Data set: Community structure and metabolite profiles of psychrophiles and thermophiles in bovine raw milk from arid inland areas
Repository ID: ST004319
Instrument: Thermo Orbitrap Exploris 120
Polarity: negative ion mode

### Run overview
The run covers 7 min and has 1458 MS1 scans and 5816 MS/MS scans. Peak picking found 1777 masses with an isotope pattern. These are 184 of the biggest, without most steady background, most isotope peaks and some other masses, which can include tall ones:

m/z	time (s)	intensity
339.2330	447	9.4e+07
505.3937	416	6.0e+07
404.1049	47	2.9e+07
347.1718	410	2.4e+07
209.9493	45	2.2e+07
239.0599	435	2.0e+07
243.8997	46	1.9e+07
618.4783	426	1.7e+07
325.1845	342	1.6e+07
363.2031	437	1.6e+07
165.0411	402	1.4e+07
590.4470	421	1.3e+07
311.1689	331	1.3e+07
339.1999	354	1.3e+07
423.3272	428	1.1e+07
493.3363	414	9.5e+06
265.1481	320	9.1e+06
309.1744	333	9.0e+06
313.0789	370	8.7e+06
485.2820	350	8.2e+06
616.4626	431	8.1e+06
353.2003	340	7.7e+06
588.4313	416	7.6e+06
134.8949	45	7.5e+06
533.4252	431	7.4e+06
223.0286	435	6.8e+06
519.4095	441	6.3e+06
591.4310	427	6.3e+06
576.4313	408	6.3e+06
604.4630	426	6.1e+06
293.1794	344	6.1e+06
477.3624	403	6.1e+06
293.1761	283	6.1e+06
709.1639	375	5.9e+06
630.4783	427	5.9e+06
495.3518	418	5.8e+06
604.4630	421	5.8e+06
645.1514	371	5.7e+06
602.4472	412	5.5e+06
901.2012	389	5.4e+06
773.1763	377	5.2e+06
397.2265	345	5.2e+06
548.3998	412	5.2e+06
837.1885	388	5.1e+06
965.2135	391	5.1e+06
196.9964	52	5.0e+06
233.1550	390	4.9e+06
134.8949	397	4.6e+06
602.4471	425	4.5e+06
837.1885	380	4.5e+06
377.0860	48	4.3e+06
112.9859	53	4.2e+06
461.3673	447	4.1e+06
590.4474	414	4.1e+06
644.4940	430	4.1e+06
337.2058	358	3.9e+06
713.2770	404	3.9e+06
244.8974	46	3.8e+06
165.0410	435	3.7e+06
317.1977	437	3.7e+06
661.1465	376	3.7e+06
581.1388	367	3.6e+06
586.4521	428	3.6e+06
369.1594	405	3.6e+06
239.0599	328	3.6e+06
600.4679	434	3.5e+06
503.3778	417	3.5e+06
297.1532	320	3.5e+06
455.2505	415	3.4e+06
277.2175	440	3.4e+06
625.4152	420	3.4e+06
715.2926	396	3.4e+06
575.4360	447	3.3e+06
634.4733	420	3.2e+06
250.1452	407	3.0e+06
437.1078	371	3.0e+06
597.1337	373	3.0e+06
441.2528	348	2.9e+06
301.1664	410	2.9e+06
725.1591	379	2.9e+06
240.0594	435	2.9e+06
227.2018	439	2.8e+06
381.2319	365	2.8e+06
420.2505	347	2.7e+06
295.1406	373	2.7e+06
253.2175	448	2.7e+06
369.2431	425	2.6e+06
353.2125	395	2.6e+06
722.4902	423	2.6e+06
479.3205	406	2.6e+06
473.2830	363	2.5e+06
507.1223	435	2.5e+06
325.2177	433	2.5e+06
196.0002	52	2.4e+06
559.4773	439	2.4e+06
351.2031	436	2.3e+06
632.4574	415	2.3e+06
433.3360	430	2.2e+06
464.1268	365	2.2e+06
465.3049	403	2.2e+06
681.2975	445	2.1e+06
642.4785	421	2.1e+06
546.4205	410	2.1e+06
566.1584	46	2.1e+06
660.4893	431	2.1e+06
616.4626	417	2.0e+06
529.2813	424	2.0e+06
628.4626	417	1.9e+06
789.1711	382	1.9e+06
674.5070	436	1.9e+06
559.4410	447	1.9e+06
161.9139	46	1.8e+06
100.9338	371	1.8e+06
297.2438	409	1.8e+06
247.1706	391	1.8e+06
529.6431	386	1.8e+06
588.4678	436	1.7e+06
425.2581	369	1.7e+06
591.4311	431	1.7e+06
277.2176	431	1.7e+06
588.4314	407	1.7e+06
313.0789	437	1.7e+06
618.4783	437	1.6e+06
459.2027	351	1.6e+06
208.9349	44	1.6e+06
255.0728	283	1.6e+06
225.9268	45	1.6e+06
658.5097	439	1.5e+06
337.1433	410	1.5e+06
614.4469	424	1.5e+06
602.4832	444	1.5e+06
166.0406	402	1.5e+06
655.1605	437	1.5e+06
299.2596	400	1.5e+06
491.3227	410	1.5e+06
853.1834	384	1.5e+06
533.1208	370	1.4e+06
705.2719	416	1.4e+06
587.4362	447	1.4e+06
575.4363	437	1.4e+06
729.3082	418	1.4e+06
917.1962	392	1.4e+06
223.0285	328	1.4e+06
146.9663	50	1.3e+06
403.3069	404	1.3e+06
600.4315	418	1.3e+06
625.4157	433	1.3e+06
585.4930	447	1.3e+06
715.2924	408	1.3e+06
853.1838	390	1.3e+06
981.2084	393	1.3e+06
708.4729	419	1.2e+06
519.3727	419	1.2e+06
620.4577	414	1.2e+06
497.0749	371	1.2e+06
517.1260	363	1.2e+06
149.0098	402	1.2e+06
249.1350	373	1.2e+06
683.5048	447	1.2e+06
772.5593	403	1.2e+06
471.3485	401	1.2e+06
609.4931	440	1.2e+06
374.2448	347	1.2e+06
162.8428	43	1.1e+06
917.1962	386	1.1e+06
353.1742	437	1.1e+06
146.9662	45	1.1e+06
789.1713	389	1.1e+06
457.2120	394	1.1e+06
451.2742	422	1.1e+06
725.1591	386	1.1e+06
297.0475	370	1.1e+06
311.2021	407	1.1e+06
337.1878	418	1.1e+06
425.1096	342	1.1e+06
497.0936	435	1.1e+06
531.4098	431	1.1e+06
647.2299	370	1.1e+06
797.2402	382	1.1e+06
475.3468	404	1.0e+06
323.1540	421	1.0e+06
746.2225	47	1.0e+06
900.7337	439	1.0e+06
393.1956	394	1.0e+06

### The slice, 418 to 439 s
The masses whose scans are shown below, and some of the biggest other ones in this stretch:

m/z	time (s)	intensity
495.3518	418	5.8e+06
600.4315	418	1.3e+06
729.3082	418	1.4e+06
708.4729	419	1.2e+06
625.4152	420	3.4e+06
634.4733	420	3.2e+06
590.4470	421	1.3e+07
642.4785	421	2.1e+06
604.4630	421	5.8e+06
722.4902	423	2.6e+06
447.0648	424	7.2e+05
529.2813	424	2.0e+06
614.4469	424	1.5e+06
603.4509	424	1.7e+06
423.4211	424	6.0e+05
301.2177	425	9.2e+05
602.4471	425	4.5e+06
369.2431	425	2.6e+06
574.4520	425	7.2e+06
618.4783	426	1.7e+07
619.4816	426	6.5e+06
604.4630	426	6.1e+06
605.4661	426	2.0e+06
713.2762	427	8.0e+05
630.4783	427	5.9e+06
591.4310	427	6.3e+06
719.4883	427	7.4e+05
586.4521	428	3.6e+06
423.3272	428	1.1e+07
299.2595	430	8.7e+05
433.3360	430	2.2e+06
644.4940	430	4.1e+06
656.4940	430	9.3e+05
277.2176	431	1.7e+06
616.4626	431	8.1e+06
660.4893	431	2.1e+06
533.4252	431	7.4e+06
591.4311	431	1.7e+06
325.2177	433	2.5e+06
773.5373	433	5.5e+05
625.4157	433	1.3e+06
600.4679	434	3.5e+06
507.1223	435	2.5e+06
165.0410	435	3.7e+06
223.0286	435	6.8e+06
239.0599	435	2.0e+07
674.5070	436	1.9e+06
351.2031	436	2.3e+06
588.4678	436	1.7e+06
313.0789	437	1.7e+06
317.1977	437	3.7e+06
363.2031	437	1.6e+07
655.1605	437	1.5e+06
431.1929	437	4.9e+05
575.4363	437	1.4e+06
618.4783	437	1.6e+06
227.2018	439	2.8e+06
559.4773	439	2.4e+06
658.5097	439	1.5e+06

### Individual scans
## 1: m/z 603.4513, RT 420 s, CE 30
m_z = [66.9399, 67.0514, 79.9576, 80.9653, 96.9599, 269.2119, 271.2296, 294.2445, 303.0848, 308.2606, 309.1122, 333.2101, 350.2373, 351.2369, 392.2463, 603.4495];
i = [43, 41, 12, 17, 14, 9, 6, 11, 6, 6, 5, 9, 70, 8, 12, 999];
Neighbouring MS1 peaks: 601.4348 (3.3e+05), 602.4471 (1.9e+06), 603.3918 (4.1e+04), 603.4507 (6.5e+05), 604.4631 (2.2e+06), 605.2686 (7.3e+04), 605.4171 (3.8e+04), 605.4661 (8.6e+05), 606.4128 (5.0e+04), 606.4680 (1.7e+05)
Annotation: C33H64NO6S-; most likely C33H65NO6S as [M-H]-. No structure assigned. What was isolated is the M+1 isotope of that ion.

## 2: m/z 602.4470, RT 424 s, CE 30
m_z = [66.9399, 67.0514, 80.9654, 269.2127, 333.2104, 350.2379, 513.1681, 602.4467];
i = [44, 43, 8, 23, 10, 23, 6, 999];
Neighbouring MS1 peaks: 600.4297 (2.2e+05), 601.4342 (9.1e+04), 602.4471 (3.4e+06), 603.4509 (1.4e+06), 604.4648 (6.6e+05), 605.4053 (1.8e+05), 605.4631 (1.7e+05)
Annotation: Ion formula probably C33H64NO6S-.

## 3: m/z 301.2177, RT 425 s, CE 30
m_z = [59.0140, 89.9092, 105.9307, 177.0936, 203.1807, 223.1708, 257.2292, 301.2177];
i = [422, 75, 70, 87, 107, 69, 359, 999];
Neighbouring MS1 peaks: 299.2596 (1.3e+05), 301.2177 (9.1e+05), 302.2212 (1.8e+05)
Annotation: Likely the lipid FA 20:5 (C20H30O2, [M-H]-).
Peaks: 301.2177 C20H29O2- precursor; 257.2292 C19H29- loss of CO2; 223.1708 C14H23O2- loss of C6H6; 203.1807 C15H23- loss of C5H6O2; 59.0140 C2H3O2-

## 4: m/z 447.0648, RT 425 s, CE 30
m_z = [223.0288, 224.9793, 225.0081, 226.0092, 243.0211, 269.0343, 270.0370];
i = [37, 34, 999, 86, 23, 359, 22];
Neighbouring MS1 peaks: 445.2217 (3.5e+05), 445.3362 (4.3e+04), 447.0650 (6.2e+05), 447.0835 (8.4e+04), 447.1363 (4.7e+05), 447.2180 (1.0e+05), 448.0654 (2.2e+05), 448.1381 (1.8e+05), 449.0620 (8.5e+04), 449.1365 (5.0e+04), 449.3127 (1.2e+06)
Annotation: Candidate ion formulas, none certain: C17H20ClN2O8S- 0.28. The spectrum may be mixed.

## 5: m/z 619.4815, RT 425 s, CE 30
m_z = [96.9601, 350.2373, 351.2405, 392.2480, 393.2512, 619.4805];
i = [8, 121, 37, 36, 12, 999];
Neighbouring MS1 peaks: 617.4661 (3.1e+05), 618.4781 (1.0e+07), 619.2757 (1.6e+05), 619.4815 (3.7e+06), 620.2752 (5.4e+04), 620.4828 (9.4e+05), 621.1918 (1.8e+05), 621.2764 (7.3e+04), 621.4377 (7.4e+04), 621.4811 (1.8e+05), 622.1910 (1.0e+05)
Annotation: C34H68NO6S-; most likely C34H69NO6S as [M-H]-. No structure assigned. Class: Fatty Acyls. What was isolated is the M+1 isotope of that ion.

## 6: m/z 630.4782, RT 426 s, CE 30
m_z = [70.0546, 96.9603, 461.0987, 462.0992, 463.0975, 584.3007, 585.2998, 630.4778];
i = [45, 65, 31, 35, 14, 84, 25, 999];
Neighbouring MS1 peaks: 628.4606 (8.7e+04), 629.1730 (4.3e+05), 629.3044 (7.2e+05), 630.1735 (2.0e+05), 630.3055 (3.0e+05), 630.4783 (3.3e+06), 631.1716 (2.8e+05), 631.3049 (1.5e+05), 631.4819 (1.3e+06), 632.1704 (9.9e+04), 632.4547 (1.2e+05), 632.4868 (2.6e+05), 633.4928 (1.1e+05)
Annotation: Ion formula probably C35H68NO6S-.

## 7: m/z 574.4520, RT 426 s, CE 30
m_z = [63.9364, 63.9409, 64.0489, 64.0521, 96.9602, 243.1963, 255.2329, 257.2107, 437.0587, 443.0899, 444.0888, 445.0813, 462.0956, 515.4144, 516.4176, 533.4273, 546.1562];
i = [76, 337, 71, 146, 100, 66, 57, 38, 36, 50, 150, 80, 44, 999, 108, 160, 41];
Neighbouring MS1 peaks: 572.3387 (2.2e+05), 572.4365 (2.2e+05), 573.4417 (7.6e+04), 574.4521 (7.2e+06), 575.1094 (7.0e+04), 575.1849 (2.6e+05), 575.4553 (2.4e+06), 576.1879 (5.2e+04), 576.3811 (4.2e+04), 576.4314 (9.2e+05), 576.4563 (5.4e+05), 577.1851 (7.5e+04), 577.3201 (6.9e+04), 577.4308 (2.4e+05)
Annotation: Ion formula probably C32H64NO5S-.
Peaks: 533.4273 C30H61O5S- loss of C2H3N; 515.4144 C30H59O4S- loss of C2H5NO; 255.2329 C16H31O2-; 243.1963 C14H27O3-; 96.9602 HO4S-

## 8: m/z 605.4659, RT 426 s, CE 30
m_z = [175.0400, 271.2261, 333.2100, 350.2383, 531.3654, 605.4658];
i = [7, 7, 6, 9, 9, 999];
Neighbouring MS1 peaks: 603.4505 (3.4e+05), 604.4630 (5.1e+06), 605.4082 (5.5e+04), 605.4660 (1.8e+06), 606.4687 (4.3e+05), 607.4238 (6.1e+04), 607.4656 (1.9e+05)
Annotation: C33H66NO6S-; most likely C33H67NO6S as [M-H]-. No structure assigned. What was isolated is the M+1 isotope of that ion.

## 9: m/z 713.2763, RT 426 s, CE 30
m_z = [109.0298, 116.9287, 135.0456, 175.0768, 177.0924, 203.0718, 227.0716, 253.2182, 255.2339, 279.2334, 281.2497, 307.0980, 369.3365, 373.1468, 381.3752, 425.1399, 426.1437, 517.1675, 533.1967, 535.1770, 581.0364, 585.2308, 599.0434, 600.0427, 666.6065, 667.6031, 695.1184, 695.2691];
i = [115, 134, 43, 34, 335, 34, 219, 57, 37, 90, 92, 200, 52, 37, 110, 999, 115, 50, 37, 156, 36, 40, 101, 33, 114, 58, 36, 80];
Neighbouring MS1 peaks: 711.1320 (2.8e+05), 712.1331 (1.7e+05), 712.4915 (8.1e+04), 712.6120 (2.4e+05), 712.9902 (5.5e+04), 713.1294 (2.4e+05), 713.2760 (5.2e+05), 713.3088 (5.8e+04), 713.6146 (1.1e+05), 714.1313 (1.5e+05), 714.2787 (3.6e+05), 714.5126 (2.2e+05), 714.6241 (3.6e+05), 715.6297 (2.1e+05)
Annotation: Candidate ion formulas, none certain: C44H41O9- 0.82. Top candidate: [M-H]- of C44H42O9. Assuming C44H41O9-: fragment formulas: 695.2691 C44H39O8-, 585.2308 C38H33O6-, 535.1770 C33H27O7-, 517.1675 C33H25O6-, 425.1399 C27H21O5-, 307.0980 C19H15O4-, 227.0716 C14H11O3-, 177.0924 C11H13O2-, 135.0456 C8H7O2-, 109.0298 C6H5O2-. The spectrum may be mixed.

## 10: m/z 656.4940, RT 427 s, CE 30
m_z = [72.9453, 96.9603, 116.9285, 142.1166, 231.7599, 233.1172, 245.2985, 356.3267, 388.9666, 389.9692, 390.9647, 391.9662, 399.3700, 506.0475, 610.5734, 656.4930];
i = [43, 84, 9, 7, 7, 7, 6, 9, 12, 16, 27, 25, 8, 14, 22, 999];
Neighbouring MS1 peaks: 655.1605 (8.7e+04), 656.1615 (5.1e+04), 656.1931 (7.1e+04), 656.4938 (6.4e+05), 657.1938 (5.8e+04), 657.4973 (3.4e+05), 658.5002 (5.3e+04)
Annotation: C37H70NO6S-; most likely C37H71NO6S as [M-H]-. No structure assigned.

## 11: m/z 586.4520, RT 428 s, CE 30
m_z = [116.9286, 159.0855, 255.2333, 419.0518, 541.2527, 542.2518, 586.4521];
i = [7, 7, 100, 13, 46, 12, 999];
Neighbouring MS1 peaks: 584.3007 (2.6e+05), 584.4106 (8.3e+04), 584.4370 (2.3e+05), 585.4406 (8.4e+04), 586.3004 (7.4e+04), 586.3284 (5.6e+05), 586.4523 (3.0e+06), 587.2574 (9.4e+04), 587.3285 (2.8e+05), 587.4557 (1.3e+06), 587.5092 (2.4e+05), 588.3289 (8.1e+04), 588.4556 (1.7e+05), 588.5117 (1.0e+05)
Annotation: C33H64NO5S-; most likely C33H65NO5S as [M-H]-. No structure assigned. A better scan would help confirm this.
Peaks: 586.4521 C33H64NO5S- precursor; 255.2333 C16H31O2-; 159.0855 C8H15OS-
Possible structures for C33H65NO5S [M-H]- (probability): CCCCCCCCCCCCC=CC(O)C(CS(=O)(=O)O)NC(=O)CCCCCCCCCCCCCCC: 4%; CCCCCCCCCCCCCC=CC(O)C(CS(=O)(=O)O)NC(=O)CCCCCCCCCCCCCC: 4%; CCCCCCCCCC=CC(O)C(CS(=O)(=O)O)NC(=O)CCCCCCCCCCCCCCCCCC: 3%; none of these: 89%

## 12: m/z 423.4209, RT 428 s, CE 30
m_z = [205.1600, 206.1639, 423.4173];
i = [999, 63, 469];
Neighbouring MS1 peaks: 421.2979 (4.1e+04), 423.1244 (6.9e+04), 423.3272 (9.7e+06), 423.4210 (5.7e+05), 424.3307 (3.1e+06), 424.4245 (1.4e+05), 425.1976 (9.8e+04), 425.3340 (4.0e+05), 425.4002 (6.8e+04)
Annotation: Ion formula probably C28H55O2-. A better scan would help confirm this. The spectrum may be mixed.

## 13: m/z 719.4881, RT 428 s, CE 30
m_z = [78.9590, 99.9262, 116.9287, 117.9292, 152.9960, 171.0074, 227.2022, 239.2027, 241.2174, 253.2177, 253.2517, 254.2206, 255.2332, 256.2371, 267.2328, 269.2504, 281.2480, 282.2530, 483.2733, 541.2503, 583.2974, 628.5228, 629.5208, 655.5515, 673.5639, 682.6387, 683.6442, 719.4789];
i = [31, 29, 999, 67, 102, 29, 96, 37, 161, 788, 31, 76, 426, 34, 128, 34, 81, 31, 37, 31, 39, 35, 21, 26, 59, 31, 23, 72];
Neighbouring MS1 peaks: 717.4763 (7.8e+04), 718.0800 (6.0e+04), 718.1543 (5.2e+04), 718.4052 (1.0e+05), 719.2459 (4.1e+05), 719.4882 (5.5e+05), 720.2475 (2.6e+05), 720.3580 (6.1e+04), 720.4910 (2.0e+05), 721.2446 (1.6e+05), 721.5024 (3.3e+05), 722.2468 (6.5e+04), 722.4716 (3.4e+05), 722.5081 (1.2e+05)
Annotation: Ion formula C38H72O10P-; adduct and structure open. The spectrum may be mixed.
Peaks: 281.2480 C18H33O2-; 267.2328 C17H31O2-; 255.2332 C16H31O2-; 253.2177 C16H29O2-; 241.2174 C15H29O2-; 227.2022 C14H27O2-; 152.9960 C3H6O5P-

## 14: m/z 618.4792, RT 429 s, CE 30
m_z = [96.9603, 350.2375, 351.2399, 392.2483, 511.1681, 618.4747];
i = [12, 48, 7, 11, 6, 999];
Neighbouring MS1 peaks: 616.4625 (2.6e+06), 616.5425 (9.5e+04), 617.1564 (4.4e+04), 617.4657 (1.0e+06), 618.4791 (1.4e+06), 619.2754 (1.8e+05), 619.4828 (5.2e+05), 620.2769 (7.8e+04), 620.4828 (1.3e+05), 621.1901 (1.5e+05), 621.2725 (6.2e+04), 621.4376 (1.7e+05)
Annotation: Candidate ion formulas, none certain: C34H68NO6S- 0.45.

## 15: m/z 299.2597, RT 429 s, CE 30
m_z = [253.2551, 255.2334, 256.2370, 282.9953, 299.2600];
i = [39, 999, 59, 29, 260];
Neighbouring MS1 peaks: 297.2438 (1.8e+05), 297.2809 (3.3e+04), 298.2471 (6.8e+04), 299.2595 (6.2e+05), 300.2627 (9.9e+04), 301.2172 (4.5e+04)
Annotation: A weak lead: FA 18:0;O, C18H36O3, [M-H]-.
Peaks: 299.2600 C18H35O3- precursor; 255.2334 C16H31O2- loss of C2H4O

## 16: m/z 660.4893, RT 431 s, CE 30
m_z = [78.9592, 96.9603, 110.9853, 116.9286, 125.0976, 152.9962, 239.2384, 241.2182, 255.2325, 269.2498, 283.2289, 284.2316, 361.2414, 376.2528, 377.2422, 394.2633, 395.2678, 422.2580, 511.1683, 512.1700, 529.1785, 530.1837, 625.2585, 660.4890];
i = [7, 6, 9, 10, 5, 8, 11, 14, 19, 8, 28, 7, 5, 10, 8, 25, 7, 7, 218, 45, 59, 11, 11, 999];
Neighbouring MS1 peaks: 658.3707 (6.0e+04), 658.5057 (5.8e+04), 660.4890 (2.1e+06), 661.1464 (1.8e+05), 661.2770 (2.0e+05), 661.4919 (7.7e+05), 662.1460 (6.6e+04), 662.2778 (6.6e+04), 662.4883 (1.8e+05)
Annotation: Ion formula probably C36H70NO7S-. This ion alone may not settle the call.

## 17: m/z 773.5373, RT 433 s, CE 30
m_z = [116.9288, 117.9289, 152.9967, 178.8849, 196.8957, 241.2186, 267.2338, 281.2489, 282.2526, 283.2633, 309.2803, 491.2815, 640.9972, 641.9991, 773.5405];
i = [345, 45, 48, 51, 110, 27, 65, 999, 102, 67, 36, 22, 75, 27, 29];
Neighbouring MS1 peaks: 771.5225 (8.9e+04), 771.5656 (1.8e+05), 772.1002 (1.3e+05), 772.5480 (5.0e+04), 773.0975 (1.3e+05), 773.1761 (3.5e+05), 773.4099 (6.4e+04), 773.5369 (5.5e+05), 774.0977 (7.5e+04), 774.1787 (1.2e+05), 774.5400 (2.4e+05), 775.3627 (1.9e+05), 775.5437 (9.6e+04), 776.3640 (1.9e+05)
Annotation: Ion formula probably C42H78O10P-. This ion alone may not settle the call. The spectrum may be mixed.
Peaks: 773.5405 C42H78O10P- precursor; 281.2489 C18H33O2-; 267.2338 C17H31O2-; 152.9967 C3H6O5P-

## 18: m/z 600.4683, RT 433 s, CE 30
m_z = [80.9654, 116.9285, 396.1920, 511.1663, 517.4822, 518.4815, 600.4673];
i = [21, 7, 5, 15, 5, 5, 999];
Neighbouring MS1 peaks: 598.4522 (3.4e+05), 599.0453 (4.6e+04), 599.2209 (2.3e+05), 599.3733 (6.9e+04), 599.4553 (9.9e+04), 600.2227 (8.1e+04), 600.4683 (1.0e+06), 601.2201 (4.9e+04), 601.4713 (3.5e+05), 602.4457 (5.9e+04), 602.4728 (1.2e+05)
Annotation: C34H66NO5S-; most likely C34H67NO5S as [M-H]-. No structure assigned.

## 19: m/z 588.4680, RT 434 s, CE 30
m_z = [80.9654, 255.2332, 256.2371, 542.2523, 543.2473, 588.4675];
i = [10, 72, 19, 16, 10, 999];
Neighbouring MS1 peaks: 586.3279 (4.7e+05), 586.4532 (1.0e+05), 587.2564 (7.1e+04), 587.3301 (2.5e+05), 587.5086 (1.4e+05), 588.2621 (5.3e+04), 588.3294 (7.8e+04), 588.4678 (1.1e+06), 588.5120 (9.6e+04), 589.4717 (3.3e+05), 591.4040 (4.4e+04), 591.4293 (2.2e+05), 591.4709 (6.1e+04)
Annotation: Ion formula probably C33H66NO5S-.
Peaks: 588.4675 C33H66NO5S- precursor; 255.2332 C16H31O2-; 80.9654 HO3S-

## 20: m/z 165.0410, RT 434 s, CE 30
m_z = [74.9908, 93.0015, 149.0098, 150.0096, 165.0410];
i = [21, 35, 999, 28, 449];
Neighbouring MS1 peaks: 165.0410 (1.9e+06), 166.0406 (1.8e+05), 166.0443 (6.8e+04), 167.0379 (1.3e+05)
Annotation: Candidate ion formulas, none certain: C6H13OS2- 0.41.

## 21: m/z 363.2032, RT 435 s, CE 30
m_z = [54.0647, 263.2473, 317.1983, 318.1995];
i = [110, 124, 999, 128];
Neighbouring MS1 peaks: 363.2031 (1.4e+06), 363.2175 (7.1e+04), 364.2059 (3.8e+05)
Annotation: Ion formula C17H31O8-; adduct and structure open.
Peaks: 317.1983 C16H29O6- loss of CH2O2

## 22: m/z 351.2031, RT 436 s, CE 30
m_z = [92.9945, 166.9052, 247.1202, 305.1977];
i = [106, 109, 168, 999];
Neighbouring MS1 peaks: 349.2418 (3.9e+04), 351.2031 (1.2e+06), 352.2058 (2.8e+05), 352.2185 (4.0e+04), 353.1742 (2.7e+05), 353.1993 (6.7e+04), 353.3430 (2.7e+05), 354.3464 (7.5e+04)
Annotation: Ion formula C16H31O8-; adduct and structure open.
Peaks: 305.1977 C15H29O6- loss of CH2O2; 247.1202 C11H19O6-

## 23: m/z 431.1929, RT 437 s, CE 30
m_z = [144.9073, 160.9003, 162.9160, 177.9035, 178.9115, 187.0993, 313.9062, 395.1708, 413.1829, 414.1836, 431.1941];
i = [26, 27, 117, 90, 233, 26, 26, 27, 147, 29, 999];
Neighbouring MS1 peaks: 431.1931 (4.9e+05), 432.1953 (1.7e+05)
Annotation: Precursor loses H2O to 413.1829, 2 H2O to 395.1708.

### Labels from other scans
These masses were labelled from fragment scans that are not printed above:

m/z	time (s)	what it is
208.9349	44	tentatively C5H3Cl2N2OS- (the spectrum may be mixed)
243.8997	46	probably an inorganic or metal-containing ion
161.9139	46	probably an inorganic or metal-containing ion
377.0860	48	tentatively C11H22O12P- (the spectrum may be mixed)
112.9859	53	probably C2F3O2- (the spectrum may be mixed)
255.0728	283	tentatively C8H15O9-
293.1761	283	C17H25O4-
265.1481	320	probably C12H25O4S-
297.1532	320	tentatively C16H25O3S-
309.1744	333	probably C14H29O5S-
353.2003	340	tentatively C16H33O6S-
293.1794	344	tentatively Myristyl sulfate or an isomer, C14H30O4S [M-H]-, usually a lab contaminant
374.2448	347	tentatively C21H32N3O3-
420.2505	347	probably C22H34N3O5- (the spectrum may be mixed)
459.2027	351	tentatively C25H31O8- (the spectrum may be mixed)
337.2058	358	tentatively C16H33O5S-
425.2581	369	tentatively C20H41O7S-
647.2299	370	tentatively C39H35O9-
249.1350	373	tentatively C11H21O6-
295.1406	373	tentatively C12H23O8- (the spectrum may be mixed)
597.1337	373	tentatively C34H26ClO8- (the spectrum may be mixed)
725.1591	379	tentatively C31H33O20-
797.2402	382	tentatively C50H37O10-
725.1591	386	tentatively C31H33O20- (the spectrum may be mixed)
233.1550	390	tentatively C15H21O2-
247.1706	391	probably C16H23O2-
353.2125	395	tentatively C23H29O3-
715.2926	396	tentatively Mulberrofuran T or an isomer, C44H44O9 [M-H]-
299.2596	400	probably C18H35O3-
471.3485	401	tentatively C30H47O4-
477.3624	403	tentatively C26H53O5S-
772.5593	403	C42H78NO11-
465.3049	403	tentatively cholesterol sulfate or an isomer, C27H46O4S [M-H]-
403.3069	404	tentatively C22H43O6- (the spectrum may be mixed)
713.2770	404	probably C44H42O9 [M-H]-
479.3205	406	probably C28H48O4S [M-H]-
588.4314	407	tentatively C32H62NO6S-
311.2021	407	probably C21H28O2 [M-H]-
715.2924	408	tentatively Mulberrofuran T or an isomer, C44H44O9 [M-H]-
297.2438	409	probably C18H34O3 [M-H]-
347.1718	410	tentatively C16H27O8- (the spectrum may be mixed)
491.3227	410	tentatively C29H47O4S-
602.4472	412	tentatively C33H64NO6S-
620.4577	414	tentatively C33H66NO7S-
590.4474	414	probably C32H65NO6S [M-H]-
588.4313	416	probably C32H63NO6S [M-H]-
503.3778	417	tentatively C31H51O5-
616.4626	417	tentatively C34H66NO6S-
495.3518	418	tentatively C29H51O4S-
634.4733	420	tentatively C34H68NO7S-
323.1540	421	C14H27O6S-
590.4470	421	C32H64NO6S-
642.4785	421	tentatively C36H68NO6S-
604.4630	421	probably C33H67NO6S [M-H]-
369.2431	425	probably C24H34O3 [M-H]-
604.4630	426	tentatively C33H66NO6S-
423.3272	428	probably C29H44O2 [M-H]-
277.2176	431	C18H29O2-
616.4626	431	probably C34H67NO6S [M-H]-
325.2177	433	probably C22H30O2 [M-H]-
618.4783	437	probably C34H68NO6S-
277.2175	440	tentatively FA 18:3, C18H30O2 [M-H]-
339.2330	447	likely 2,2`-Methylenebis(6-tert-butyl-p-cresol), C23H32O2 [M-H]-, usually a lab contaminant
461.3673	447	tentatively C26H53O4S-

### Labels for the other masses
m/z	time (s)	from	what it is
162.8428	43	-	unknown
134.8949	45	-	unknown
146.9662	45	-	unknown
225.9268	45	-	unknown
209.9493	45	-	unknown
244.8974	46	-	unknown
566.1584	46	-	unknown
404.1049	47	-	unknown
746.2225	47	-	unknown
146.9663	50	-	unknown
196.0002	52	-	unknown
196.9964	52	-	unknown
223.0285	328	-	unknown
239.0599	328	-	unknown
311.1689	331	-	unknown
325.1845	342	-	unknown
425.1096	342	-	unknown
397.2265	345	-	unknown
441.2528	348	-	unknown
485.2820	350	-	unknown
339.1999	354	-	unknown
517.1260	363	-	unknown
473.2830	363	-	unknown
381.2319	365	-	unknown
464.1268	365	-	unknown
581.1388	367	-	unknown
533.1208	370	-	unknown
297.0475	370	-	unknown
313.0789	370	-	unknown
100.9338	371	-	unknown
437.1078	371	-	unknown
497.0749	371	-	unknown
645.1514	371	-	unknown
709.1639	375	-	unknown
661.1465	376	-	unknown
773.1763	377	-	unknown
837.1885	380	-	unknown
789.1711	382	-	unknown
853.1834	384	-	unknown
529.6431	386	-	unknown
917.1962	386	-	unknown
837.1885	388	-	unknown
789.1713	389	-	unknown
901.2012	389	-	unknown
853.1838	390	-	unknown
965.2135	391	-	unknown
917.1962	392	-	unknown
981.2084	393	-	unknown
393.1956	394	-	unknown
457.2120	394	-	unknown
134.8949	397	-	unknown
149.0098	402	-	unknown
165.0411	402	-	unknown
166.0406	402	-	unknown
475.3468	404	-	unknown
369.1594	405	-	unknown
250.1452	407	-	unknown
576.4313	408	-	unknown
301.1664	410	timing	probably [M-H]- of the molecule that gives 347.1718 (tentatively C15H26O6)
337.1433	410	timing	probably [M+Cl]- of the molecule that gives 347.1718 (tentatively C15H26O6)
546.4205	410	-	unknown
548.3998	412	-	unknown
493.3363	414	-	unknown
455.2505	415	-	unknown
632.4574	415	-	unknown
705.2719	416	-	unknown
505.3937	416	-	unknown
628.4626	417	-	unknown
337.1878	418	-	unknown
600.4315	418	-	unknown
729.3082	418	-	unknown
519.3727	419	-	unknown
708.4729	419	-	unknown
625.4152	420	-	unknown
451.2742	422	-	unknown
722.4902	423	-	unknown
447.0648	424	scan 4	unknown
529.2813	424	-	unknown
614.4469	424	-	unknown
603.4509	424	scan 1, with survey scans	probably an isotope peak of 602.4471
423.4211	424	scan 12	tentatively C28H55O2- (the spectrum may be mixed)
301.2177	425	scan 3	likely FA 20:5, C20H30O2 [M-H]-
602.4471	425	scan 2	tentatively C33H64NO6S-
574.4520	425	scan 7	tentatively C32H64NO5S-
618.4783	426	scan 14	unknown
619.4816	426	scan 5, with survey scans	probably an isotope peak of 618.4783
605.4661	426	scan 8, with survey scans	probably an isotope peak of 604.4630
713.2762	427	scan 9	unknown
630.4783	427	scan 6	tentatively C35H68NO6S-
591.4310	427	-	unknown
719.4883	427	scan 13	C38H72O10P- (the spectrum may be mixed)
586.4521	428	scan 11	probably C33H65NO5S [M-H]-
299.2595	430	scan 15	tentatively FA 18:0;O, C18H36O3 [M-H]-
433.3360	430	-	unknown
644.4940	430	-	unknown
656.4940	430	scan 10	probably C37H71NO6S [M-H]-
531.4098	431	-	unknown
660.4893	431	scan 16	tentatively C36H70NO7S-
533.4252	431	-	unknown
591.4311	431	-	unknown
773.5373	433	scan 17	tentatively C42H78O10P- (the spectrum may be mixed)
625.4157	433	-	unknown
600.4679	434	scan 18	probably C34H67NO5S [M-H]-
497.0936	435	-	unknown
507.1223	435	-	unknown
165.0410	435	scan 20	unknown
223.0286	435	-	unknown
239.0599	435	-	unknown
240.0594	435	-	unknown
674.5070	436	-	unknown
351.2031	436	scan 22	C16H31O8-
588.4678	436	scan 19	tentatively C33H66NO5S-
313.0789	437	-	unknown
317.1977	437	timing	probably [M-H]- of the molecule that gives 363.2031 (C16H30O6)
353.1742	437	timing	probably [M+Cl]- of the molecule that gives 363.2031 (C16H30O6)
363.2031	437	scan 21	C17H31O8-, which with 317.1977 and 353.1742 fits [M+HCOO]- of C16H30O6
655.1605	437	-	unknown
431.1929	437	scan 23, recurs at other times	unknown (perhaps background, or a peak's tail)
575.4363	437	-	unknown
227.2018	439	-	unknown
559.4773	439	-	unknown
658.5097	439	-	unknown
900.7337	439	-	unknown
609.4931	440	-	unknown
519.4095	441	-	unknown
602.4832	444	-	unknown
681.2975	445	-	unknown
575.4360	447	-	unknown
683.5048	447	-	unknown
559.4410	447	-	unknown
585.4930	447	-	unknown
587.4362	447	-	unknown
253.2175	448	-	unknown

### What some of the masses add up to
- At 410 s, 3 masses probably come from one molecule, C15H26O6: 347.1718 [M+HCOO]-, 301.1664 [M-H]- and 337.1433 [M+Cl]-.
- At 437 s, 3 masses probably come from one molecule, C16H30O6: 363.2031 [M+HCOO]-, 317.1977 [M-H]- and 353.1742 [M+Cl]-.